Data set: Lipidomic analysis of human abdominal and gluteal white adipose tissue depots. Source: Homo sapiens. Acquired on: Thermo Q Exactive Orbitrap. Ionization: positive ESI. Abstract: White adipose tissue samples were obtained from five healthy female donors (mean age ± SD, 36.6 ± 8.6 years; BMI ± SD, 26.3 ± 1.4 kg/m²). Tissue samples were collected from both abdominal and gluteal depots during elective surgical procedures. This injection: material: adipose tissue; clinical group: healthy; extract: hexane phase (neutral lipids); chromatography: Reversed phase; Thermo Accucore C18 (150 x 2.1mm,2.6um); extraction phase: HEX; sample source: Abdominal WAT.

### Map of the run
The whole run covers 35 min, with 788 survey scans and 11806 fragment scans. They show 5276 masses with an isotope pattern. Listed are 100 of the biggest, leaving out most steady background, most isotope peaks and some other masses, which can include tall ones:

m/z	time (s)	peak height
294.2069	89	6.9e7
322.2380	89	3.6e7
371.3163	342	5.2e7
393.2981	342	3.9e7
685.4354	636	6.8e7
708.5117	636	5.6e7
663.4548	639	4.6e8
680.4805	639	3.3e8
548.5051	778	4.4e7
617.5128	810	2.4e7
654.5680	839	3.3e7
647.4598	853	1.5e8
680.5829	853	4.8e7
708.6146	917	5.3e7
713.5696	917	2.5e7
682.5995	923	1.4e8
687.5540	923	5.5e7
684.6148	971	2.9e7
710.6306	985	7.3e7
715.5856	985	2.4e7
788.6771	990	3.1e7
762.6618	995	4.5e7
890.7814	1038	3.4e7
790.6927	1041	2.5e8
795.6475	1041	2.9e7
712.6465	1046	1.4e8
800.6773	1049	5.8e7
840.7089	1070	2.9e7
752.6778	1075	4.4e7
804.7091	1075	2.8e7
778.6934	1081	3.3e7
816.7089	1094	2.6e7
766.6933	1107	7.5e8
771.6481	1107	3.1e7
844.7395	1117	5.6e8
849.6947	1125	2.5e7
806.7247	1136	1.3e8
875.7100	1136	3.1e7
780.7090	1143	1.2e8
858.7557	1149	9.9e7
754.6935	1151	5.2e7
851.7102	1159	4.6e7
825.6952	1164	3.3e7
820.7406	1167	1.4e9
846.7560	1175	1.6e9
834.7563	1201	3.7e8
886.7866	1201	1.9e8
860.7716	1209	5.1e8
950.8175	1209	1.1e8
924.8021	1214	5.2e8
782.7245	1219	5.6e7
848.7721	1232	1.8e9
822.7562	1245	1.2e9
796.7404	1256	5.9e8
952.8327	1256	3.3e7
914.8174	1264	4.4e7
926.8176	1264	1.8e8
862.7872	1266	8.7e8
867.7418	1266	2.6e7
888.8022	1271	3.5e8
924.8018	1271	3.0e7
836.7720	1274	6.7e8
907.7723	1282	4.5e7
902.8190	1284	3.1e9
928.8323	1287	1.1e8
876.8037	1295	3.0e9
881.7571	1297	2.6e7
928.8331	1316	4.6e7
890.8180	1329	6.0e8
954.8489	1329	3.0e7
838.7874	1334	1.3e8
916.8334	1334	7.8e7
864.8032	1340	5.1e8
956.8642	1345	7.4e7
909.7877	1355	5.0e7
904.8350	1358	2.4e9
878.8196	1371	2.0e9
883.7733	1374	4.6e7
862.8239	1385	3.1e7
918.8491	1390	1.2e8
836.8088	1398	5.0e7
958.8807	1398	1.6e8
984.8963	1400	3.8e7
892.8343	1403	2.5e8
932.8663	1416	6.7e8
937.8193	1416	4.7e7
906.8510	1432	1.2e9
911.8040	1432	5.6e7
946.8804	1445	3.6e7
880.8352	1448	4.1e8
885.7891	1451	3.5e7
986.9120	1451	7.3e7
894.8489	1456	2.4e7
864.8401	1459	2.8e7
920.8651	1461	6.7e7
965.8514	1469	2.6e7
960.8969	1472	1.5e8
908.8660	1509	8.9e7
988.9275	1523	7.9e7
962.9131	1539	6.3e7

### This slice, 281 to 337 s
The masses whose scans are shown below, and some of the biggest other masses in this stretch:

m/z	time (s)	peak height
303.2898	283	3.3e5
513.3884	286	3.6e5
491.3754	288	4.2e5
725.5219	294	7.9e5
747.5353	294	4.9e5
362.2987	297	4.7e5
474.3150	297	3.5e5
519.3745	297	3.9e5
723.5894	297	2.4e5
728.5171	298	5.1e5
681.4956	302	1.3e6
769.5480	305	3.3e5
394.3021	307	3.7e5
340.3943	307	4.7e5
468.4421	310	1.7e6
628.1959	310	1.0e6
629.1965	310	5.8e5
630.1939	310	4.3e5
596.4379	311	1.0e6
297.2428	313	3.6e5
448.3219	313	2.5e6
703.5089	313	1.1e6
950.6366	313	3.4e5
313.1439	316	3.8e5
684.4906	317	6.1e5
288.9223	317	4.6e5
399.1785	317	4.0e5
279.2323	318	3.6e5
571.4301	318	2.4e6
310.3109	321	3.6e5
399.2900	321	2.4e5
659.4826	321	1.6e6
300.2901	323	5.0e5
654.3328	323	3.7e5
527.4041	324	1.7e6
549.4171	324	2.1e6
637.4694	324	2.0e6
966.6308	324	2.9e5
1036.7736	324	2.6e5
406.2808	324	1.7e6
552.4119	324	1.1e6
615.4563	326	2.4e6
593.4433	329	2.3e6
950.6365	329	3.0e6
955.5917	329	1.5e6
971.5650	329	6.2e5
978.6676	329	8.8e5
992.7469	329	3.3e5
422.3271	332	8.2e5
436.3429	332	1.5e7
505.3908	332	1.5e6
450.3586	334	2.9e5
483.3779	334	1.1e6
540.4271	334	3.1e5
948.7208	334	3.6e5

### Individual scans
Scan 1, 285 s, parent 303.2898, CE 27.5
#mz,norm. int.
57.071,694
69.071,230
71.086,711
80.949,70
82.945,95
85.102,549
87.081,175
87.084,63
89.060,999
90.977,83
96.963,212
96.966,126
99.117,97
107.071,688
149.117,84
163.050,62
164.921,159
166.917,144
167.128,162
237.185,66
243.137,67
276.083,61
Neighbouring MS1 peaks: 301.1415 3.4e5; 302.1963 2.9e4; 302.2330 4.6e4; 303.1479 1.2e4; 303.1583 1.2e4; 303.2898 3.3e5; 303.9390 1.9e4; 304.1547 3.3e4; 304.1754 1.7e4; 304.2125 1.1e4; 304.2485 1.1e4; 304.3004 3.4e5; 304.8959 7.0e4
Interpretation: Ion C18H39O3+, likely [M+H]+ of C18H38O3; structure open. Confidence 0.96. Likely class: Organooxygen compounds.
Structure candidates for C18H38O3 [M+H]+, most likely first:
2-(2-tetradecoxyethoxy)ethanol, CCCCCCCCCCCCCCOCCOCCO, p=49%
something else, p=51%
Assigned peaks:
149.117 C7H17O3+
107.071 C4H11O3+
99.117 C7H15+
87.081 C5H11O+
85.102 C6H13+
71.086 C5H11+
69.071 C5H9+
57.071 C4H9+

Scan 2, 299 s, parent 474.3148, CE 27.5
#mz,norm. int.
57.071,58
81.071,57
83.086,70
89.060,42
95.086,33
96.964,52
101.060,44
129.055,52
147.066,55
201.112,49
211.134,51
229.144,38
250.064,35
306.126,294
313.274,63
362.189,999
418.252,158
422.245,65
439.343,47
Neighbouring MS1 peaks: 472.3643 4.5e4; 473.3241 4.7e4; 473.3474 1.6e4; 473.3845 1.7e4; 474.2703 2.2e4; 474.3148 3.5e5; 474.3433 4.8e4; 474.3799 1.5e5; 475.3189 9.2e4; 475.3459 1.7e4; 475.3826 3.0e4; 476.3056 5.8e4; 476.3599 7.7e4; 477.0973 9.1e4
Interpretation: Small ions: 129.055 C6H9O3+, 83.086 C6H11+, 81.071 C6H9+, 57.071 C4H9+. No formula scored well. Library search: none.

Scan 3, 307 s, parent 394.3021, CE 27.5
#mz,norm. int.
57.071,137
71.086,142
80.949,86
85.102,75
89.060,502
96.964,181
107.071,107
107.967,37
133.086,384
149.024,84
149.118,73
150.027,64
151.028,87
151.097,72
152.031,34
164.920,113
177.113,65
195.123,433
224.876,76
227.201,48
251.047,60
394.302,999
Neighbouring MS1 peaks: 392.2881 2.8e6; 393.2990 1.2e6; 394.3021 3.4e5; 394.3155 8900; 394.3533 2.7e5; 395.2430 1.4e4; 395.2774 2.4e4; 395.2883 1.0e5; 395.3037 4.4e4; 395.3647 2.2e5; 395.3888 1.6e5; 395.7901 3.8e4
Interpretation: Small ions: 149.118 C7H17O3+, 133.086 C6H13O3+, 107.071 C4H11O3+, 89.060 C4H9O2+, 85.102 C6H13+, 71.086 C5H11+, 57.071 C4H9+. Often a marker: 133.086 (polyethylene glycol unit), 89.060 (polyethylene glycol unit); isomers are possible. No formula scored well. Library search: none.

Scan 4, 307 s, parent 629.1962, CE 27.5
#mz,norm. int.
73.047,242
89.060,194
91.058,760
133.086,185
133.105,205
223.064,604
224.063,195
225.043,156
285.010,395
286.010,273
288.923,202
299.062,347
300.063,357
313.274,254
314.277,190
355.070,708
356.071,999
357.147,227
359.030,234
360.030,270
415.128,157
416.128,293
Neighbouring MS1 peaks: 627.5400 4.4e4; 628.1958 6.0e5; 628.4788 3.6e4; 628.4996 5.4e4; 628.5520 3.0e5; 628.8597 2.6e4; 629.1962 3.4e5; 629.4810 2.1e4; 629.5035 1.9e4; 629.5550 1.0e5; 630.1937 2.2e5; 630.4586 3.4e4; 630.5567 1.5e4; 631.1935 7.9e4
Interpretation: Small ions: 133.086 C6H13O3+, 89.060 C4H9O2+. Often a marker: 133.086 (polyethylene glycol unit), 89.060 (polyethylene glycol unit); isomers are possible. No formula scored well. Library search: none.

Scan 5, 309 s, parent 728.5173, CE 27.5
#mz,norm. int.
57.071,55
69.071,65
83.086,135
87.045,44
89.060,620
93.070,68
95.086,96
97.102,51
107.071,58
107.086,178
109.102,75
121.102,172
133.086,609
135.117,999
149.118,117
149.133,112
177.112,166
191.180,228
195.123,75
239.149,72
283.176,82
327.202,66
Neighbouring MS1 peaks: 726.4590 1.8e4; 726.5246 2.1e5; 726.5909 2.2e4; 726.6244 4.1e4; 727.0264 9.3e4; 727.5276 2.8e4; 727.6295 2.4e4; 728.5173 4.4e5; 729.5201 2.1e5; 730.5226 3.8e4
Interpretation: Tentative composition C36H74NO13+. The call may need more than this one scan. Confidence 0.81.
Structure candidates for C36H70O13 [M+NH4]+, most likely first:
CCCCCCCCCC(=O)OCCOCCOCCOCCOCCOCCOCCOCCOCCOCCOC(=O)CCCCC, p=12%
CCCCC(CC)C(=O)OCCOCCOCCOCCOCCOCCOCCOCCOCCOCCOC(=O)C(CC)CCCC, p=8%
CCCCCCCC(=O)OCCOCCOCCOCCOCCOCCOCCOCCOCCOCCOC(=O)C(CC)CCCC, p=4%
something else, p=76%
Assigned peaks:
327.202 C14H31O8+
283.176 C12H27O7+
195.123 C8H19O5+
191.180 C14H23+
177.112 C8H17O4+
149.133 C11H17+
149.118 C7H17O3+
133.086 C6H13O3+
109.102 C8H13+
107.086 C8H11+
107.071 C4H11O3+
97.102 C7H13+
95.086 C7H11+
93.070 C7H9+
89.060 C4H9O2+
87.045 C4H7O2+
83.086 C6H11+
69.071 C5H9+
57.071 C4H9+

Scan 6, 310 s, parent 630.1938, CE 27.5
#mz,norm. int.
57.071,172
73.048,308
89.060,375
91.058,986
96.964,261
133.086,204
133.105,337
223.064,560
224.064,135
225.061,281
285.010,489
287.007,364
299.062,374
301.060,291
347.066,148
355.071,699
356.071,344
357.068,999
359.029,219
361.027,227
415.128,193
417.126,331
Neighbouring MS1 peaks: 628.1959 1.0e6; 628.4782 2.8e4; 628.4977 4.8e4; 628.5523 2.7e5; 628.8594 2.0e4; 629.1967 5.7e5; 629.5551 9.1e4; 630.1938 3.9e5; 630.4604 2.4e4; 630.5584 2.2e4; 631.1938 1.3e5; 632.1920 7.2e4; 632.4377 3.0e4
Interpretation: Small ions: 133.086 C6H13O3+, 89.060 C4H9O2+, 57.071 C4H9+. Often a marker: 133.086 (polyethylene glycol unit), 89.060 (polyethylene glycol unit); isomers are possible. No formula scored well. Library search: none.

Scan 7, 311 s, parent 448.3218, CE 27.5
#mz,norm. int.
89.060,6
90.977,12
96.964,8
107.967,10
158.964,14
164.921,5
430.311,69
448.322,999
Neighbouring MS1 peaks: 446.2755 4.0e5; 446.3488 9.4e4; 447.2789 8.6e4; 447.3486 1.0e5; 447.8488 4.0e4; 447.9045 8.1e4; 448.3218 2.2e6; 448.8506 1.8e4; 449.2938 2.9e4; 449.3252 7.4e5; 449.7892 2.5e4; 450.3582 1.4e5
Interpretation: Small ions: 89.060 C4H9O2+. Candidate ion formulas, none certain: C30H42NO2+ 0.90. The first would be C30H41NO2 as [M+H]+. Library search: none.

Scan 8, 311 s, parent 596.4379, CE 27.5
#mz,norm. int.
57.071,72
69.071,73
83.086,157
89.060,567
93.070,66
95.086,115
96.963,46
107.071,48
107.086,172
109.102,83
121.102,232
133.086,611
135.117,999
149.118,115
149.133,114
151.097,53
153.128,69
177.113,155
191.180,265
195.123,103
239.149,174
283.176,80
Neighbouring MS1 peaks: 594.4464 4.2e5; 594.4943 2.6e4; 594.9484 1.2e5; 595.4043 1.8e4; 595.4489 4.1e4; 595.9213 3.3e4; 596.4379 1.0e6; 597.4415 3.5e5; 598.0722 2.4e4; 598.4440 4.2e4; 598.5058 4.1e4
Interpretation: Tentative composition C30H62NO10+. Confidence 0.52.
Assigned peaks:
283.176 C12H27O7+
239.149 C10H23O6+
195.123 C8H19O5+
191.180 C14H23+
177.113 C8H17O4+
153.128 C10H17O+
151.097 C6H15O4+
149.133 C11H17+
149.118 C7H17O3+
133.086 C6H13O3+
109.102 C8H13+
107.086 C8H11+
107.071 C4H11O3+
95.086 C7H11+
93.070 C7H9+
89.060 C4H9O2+
83.086 C6H11+
69.071 C5H9+
57.071 C4H9+

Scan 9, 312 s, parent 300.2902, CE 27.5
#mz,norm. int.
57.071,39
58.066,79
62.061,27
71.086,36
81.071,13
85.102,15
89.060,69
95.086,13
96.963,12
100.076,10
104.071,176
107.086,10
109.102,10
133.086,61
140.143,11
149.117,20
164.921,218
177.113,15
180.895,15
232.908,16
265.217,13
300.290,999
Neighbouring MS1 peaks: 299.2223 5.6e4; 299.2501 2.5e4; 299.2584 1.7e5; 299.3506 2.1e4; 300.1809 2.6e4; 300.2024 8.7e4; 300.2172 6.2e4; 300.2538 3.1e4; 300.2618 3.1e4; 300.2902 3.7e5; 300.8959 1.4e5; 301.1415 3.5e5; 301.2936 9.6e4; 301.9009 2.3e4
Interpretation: Ion formula C18H38NO2+; adduct and structure open. Confidence 0.99.
Assigned peaks:
300.290 C18H38NO2+ (precursor)
140.143 C9H18N+
109.102 C8H13+
107.086 C8H11+
104.071 C4H10NO2+
100.076 C5H10NO+
95.086 C7H11+
85.102 C6H13+
81.071 C6H9+
71.086 C5H11+
62.061 C2H8NO+
58.066 C3H8N+
57.071 C4H9+

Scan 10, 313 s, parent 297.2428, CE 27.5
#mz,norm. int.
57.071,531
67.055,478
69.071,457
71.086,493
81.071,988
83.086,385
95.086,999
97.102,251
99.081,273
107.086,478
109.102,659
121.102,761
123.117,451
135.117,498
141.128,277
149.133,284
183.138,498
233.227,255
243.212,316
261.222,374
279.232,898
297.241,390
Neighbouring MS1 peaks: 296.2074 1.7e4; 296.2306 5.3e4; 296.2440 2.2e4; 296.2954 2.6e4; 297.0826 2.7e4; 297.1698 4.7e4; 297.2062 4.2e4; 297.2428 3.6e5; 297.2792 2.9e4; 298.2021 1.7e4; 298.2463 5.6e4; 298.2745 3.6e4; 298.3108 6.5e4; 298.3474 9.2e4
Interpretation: Tentatively the lipid FA 18:2;O (C18H32O3, [M+H]+). Confidence 0.53.
Assigned peaks:
297.241 C18H33O3+ (precursor)
243.212 C18H27+ (loss of 3 H2O)
233.227 C17H29+ (loss of CH2O2 + H2O)
183.138 C11H19O2+
149.133 C11H17+
141.128 C9H17O+
109.102 C8H13+
107.086 C8H11+
99.081 C6H11O+
97.102 C7H13+
95.086 C7H11+
83.086 C6H11+
81.071 C6H9+
71.086 C5H11+
69.071 C5H9+
67.055 C5H7+
57.071 C4H9+

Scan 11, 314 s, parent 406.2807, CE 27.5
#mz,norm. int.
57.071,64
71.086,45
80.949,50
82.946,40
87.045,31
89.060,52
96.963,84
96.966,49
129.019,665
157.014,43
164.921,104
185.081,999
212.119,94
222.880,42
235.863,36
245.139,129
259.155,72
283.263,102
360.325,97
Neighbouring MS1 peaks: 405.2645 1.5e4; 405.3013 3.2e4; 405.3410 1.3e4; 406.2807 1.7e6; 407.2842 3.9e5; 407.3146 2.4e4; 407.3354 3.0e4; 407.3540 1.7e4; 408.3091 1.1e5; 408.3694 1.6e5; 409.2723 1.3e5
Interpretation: [M+NH4]+ of C20H36O7; a weak lead is CCCCCCOC(=O)C(O)(CC(=O)OCCCC)CC(=O)OCCCC or something close to it. Confidence 0.52. Likely class: Carboxylic acids and derivatives.
Structure candidates for C20H36O7 [M+NH4]+, most likely first:
CCCCCCOC(=O)C(O)(CC(=O)OCCCC)CC(=O)OCCCC, p=41%
CCCCCCOC(=O)CC(O)(CC(=O)OCCCC)C(=O)OCCCC (in silico), p=7%
something else, p=52%
Assigned peaks:
283.263 C18H35O2+
259.155 C13H23O5+
245.139 C12H21O5+
185.081 C9H13O4+
157.014 C6H5O5+
129.019 C5H5O4+
89.060 C4H9O2+
71.086 C5H11+
57.071 C4H9+

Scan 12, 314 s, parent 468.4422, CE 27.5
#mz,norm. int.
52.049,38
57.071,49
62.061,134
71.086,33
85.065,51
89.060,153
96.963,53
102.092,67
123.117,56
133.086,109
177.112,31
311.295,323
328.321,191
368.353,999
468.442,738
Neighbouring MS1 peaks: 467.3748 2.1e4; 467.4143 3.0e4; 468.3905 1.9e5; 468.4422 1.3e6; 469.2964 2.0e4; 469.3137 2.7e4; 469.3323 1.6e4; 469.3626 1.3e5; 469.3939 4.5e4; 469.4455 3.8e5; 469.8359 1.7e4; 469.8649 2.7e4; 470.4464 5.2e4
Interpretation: [M+H]+ of C29H57NO3; a weak lead is CCCCCCCCCCCCCCCCCC(=O)OCCN1C(C)(C)CC(O)CC1(C)C or something close to it. Confidence 0.70.
Assigned peaks:
468.442 C29H58NO3+ (precursor)
368.353 C23H46NO2+
328.321 C20H42NO2+
102.092 C5H12NO+
85.065 C5H9O+
62.061 C2H8NO+
57.071 C4H9+

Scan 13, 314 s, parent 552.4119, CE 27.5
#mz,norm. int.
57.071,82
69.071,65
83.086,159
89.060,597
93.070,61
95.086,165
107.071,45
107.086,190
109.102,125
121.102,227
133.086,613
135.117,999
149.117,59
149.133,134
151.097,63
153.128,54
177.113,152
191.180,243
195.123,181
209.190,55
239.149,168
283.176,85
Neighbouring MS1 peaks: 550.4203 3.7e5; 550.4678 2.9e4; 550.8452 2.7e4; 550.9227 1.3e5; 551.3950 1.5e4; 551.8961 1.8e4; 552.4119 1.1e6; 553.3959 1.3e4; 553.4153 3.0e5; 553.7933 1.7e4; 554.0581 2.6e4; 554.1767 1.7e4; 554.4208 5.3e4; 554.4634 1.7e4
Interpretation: Tentative composition C28H58NO9+. Confidence 0.64.
Assigned peaks:
283.176 C12H27O7+
239.149 C10H23O6+
209.190 C14H25O+
195.123 C8H19O5+
191.180 C14H23+
177.113 C8H17O4+
153.128 C10H17O+
151.097 C6H15O4+
149.133 C11H17+
149.117 C7H17O3+
133.086 C6H13O3+
109.102 C8H13+
107.086 C8H11+
107.071 C4H11O3+
95.086 C7H11+
93.070 C7H9+
89.060 C4H9O2+
83.086 C6H11+
69.071 C5H9+
57.071 C4H9+

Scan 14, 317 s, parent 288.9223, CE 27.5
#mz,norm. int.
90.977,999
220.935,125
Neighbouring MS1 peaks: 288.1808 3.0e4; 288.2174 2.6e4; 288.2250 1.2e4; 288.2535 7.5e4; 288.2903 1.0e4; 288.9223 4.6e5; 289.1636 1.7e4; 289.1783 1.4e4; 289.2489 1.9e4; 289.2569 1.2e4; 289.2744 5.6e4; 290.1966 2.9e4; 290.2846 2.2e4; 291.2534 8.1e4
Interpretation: Likely inorganic or metal-containing ion. This scan alone may not settle the call. Confidence 0.78.

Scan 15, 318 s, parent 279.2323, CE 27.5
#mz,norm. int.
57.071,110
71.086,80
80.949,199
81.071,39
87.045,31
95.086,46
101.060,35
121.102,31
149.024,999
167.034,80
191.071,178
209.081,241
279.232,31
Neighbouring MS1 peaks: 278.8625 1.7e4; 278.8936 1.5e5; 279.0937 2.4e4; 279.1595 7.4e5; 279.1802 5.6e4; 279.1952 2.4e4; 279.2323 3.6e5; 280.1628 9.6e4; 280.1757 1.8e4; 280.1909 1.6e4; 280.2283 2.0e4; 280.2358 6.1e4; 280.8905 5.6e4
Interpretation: Ion formula C18H31O2+; adduct and structure open. Another ion of the same compound would help confirm this. Much of the strong signal is not assigned to this ion. The spectrum may be mixed.

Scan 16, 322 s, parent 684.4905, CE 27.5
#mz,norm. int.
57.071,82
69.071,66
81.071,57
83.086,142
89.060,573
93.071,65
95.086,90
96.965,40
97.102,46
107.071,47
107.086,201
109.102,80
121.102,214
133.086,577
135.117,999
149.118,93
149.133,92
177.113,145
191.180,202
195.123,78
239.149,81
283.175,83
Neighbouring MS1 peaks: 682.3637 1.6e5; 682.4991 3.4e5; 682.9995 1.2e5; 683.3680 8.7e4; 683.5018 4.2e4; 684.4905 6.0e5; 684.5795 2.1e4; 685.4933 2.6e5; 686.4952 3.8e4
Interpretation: Ion C34H70NO12+, likely [M+NH4]+ of C34H66O12; structure open. Confidence 0.70.
Structure candidates for C34H66O12 [M+NH4]+, most likely first:
CC(C)CC(C)(C#CC(C)(CC(C)C)OCCOCCOCCOCCOCCO)OCCOCCOCCOCCOCCO, p=35%
something else, p=65%
Assigned peaks:
239.149 C10H23O6+
195.123 C8H19O5+
191.180 C14H23+
177.113 C8H17O4+
149.133 C11H17+
149.118 C7H17O3+
133.086 C6H13O3+
109.102 C8H13+
107.086 C8H11+
107.071 C4H11O3+
97.102 C7H13+
95.086 C7H11+
93.071 C7H9+
89.060 C4H9O2+
83.086 C6H11+
81.071 C6H9+
69.071 C5H9+
57.071 C4H9+

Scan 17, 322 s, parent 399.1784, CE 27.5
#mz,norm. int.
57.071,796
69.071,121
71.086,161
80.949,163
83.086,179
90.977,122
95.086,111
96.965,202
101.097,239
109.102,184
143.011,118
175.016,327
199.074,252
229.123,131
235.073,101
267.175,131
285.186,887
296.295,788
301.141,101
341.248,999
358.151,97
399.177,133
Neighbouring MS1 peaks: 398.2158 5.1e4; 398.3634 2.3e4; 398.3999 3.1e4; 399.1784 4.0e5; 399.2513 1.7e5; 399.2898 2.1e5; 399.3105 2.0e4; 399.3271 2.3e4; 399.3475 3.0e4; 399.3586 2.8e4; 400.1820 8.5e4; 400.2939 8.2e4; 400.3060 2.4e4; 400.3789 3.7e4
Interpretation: Ion formula C18H32KO7+; adduct and structure open. Another ion of the same compound would help confirm this. Much of the strong signal is not assigned to this ion. The spectrum may be mixed.

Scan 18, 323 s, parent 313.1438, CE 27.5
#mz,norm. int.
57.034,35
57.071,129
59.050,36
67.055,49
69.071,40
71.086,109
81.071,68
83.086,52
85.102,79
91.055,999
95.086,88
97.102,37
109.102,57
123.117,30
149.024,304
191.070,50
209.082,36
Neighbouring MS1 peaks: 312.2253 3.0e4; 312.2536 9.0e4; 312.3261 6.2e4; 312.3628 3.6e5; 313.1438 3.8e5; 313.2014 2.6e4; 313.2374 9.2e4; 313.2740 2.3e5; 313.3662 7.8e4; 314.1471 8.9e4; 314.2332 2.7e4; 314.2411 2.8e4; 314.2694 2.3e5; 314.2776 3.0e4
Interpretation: [M+H]+ of C19H20O4; probably Benzyl butyl phthalate, CCCCOC(=O)c1ccccc1C(=O)OCc1ccccc1 or a near isomer. Confidence 0.88. Likely class: Benzene and substituted derivatives. The spectrum may be mixed.
Assigned peaks:
191.070 C11H11O3+
149.024 C8H5O3+
109.102 C8H13+
95.086 C7H11+
91.055 C7H7+
85.102 C6H13+
83.086 C6H11+
81.071 C6H9+
71.086 C5H11+
67.055 C5H7+
57.071 C4H9+

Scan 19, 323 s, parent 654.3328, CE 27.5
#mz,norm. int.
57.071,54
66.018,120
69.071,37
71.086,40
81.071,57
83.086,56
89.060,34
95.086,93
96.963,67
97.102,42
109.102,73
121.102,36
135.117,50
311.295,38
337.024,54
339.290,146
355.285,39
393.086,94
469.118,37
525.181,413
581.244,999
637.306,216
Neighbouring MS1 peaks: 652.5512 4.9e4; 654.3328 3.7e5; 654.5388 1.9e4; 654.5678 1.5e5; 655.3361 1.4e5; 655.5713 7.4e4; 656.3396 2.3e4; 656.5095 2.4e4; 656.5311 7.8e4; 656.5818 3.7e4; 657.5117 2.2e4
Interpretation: Tentative composition C33H54NO8P2+. The call may need more than this one scan. Confidence 0.67.
Structure candidates for C33H50O8P2 [M+NH4]+, most likely first:
CC(C)(C)c1ccc(OP2(=O)OCC3(CO2)COP(=O)(Oc2ccc(C(C)(C)C)cc2C(C)(C)C)OC3)c(C(C)(C)C)c1, p=34%
something else, p=66%
Assigned peaks:
581.244 C29H43O8P2+ (loss of C4H11N)
525.181 C25H35O8P2+
339.290 C21H39O3+
337.024 C11H15O8P2+
109.102 C8H13+
97.102 C7H13+
95.086 C7H11+
83.086 C6H11+
81.071 C6H9+
71.086 C5H11+
57.071 C4H9+

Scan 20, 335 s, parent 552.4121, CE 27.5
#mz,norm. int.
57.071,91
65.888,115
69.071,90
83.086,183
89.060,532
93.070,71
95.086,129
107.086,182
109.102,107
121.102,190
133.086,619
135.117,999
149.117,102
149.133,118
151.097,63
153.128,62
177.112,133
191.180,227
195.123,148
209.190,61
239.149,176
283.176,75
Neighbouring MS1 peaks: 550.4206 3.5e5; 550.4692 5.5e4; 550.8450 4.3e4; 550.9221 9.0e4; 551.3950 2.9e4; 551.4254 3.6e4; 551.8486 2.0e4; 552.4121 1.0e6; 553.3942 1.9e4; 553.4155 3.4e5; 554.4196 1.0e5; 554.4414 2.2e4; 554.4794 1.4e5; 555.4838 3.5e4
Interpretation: Tentative composition C28H58NO9+. Confidence 0.64.
Assigned peaks:
283.176 C12H27O7+
239.149 C10H23O6+
209.190 C14H25O+
195.123 C8H19O5+
191.180 C14H23+
177.112 C8H17O4+
153.128 C10H17O+
151.097 C6H15O4+
149.133 C11H17+
149.117 C7H17O3+
133.086 C6H13O3+
109.102 C8H13+
107.086 C8H11+
95.086 C7H11+
93.070 C7H9+
89.060 C4H9O2+
83.086 C6H11+
69.071 C5H9+
57.071 C4H9+

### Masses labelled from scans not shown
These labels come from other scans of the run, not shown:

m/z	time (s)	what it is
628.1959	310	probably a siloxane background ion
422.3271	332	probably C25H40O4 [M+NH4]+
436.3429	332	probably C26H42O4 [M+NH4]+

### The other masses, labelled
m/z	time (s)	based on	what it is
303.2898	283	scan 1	probably C18H38O3 [M+H]+
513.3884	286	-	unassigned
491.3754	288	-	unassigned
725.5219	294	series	probably an ethoxylated polymer, one of a series with steps of C2H4O
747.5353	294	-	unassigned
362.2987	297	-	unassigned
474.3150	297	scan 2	unassigned
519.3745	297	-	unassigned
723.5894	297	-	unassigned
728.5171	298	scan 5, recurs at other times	tentatively C36H74NO13+ (perhaps background, or a peak's tail)
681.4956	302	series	probably an ethoxylated polymer, one of a series with steps of C2H4O
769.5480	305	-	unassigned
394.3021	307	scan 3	unassigned
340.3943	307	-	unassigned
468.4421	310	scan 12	tentatively CCCCCCCCCCCCCCCCCC(=O)OCCN1C(C)(C)CC(O)CC1(C)C or an isomer, C29H57NO3 [M+H]+, usually a lab contaminant
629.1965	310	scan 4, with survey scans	probably an isotope peak of 628.1959
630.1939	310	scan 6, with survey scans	probably an isotope peak of 628.1959
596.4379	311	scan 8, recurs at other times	tentatively C30H62NO10+ (perhaps background, or a peak's tail)
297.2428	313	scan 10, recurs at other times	tentatively FA 18:2;O, C18H32O3 [M+H]+ (perhaps background, or a peak's tail)
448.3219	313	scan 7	unassigned
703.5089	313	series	probably an ethoxylated polymer, one of a series with steps of C2H4O
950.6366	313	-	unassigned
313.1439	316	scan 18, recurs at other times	likely Benzyl butyl phthalate or an isomer, C19H20O4 [M+H]+ (the spectrum may be mixed), usually a lab contaminant (perhaps background, or a peak's tail)
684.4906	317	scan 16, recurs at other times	probably C34H66O12 [M+NH4]+ (perhaps background, or a peak's tail)
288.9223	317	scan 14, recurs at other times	probably an inorganic or metal-containing ion (perhaps background, or a peak's tail)
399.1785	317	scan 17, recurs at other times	probably C18H32KO7+ (the spectrum may be mixed) (perhaps background, or a peak's tail)
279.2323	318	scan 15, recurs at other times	probably C18H31O2+ (the spectrum may be mixed) (perhaps background, or a peak's tail)
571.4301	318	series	probably an ethoxylated polymer, one of a series with steps of C2H4O
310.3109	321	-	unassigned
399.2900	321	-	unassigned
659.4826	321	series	probably an ethoxylated polymer, one of a series with steps of C2H4O
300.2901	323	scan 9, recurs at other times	C18H38NO2+ (perhaps background, or a peak's tail)
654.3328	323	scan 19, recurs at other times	tentatively C33H54NO8P2+ (perhaps background, or a peak's tail)
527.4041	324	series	probably an ethoxylated polymer, one of a series with steps of C2H4O
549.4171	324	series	probably an ethoxylated polymer, one of a series with steps of C2H4O
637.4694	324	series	probably an ethoxylated polymer, one of a series with steps of C2H4O
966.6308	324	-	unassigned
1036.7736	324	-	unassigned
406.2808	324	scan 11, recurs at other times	tentatively CCCCCCOC(=O)C(O)(CC(=O)OCCCC)CC(=O)OCCCC or an isomer, C20H36O7 [M+NH4]+, usually a lab contaminant (perhaps background, or a peak's tail)
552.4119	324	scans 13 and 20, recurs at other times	tentatively C28H58NO9+ (perhaps background, or a peak's tail)
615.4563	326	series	probably an ethoxylated polymer, one of a series with steps of C2H4O
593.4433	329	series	probably an ethoxylated polymer, one of a series with steps of C2H4O
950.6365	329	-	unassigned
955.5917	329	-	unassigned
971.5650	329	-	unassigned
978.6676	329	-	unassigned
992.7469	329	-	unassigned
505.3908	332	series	probably an ethoxylated polymer, one of a series with steps of C2H4O
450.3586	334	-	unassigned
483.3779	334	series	probably an ethoxylated polymer, one of a series with steps of C2H4O
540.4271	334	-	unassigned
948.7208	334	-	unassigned